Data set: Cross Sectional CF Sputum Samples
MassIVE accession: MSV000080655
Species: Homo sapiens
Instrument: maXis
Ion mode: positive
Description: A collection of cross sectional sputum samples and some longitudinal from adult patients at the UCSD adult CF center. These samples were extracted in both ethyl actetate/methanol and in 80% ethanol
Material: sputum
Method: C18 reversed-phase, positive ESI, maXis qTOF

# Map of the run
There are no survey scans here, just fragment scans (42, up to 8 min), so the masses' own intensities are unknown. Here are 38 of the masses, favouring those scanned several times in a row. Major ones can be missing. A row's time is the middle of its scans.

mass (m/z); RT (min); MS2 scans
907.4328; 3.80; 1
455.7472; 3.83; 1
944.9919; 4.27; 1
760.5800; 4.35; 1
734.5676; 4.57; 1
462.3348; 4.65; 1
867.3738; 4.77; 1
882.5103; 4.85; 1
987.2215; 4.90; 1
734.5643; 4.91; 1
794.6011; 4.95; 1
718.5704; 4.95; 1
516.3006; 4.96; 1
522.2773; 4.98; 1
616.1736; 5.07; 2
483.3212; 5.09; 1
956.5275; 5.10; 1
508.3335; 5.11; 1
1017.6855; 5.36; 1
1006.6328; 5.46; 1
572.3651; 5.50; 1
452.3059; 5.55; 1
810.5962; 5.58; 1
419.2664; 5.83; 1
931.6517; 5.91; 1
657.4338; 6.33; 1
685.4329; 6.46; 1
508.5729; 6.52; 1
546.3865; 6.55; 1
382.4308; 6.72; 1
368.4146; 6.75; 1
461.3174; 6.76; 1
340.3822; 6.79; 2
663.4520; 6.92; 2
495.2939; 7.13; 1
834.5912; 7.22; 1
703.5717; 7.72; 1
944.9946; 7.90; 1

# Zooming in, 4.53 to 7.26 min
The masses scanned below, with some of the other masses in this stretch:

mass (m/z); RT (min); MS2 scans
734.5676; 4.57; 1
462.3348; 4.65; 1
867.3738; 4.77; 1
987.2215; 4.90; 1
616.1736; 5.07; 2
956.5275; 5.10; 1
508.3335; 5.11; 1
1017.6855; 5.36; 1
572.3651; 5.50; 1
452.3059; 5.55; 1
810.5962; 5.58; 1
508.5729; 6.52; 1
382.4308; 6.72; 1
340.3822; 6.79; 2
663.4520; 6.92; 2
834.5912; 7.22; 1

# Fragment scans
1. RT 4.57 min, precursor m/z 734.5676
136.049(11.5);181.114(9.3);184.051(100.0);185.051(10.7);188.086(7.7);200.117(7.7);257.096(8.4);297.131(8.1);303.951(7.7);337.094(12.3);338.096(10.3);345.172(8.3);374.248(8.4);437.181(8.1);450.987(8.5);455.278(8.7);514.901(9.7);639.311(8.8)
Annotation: Tentatively the lipid PC 32:0 (C40H80NO8P, [M+H]+). Confidence 0.56.
Fragment ions:
455.278: C21H44O8P+

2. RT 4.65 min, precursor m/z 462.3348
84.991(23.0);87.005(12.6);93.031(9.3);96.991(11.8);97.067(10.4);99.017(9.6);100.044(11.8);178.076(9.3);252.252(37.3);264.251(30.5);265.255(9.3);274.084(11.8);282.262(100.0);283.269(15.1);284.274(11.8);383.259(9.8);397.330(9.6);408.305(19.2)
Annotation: Neutral losses: 3 H2O to 408.305.

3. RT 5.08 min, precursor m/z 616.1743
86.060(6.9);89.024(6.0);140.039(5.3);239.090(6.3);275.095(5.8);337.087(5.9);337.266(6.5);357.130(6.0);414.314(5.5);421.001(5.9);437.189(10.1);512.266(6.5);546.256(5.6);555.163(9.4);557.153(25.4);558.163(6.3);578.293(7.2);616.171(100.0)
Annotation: Small ions: 89.024 C3H5O3+, 86.060 C4H8NO+.

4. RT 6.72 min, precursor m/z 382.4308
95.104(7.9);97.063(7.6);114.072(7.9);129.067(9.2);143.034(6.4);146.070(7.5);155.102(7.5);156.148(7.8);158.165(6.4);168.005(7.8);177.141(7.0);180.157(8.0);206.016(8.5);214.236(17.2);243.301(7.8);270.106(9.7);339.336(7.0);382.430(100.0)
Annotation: Small ions: 158.165 C8H20N3+, 156.148 C8H18N3+.

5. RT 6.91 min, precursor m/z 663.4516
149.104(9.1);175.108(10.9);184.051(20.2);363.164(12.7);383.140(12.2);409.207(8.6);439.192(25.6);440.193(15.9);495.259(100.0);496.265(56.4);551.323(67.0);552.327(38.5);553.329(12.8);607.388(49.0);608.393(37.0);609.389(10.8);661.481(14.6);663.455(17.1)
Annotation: Ion formula C42H64O4P+; adduct and structure open. This scan alone may not settle the call. Much of the strong signal is not assigned to this ion.

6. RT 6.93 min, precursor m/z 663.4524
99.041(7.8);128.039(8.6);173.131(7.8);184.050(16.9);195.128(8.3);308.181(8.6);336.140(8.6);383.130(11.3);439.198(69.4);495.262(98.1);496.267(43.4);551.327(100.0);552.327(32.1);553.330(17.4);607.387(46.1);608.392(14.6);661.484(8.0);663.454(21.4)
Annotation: Likely Tris(2,4-di-tert-butylphenyl)phosphate, CC(C)(C)c1ccc(OP(=O)(Oc2ccc(C(C)(C)C)cc2C(C)(C)C)Oc2ccc(C(C)(C)C)cc2C(C)(C)C)c(C(C)(C)C)c1 (C42H63O4P, [M+H]+). Confidence 0.78.
Fragment ions:
495.262: C30H40O4P+
551.327: C34H48O4P+
607.387: C38H56O4P+ (loss of C4H8)
663.454: precursor
Ranked candidates for C42H63O4P [M+H]+:
78% Tris(2,4-di-tert-butylphenyl)phosphate, CC(C)(C)c1ccc(OP(=O)(Oc2ccc(C(C)(C)C)cc2C(C)(C)C)Oc2ccc(C(C)(C)C)cc2C(C)(C)C)c(C(C)(C)C)c1
22% not listed

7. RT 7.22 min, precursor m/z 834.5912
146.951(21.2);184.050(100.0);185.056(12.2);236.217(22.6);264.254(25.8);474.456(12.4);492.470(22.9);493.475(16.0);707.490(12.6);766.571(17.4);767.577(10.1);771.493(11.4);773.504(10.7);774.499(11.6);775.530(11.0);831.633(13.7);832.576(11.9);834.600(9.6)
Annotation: Ion formula probably C44H84NO13+. The call may need more than this one scan. Much of the strong signal is not assigned to this ion.

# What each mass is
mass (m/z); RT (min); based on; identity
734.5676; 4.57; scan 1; tentatively PC 32:0, C40H80NO8P [M+H]+
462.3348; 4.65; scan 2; no label
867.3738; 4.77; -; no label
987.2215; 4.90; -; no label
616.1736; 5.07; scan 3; no label
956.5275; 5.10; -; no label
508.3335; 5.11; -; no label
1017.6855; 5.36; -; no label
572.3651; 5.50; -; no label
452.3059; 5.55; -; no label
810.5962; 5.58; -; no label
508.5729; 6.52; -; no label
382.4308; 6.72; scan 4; no label
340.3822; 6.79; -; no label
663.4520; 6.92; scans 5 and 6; likely Tris(2,4-di-tert-butylphenyl)phosphate, C42H63O4P [M+H]+, usually a lab contaminant
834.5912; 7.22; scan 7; tentatively C44H84NO13+ (the spectrum may be mixed)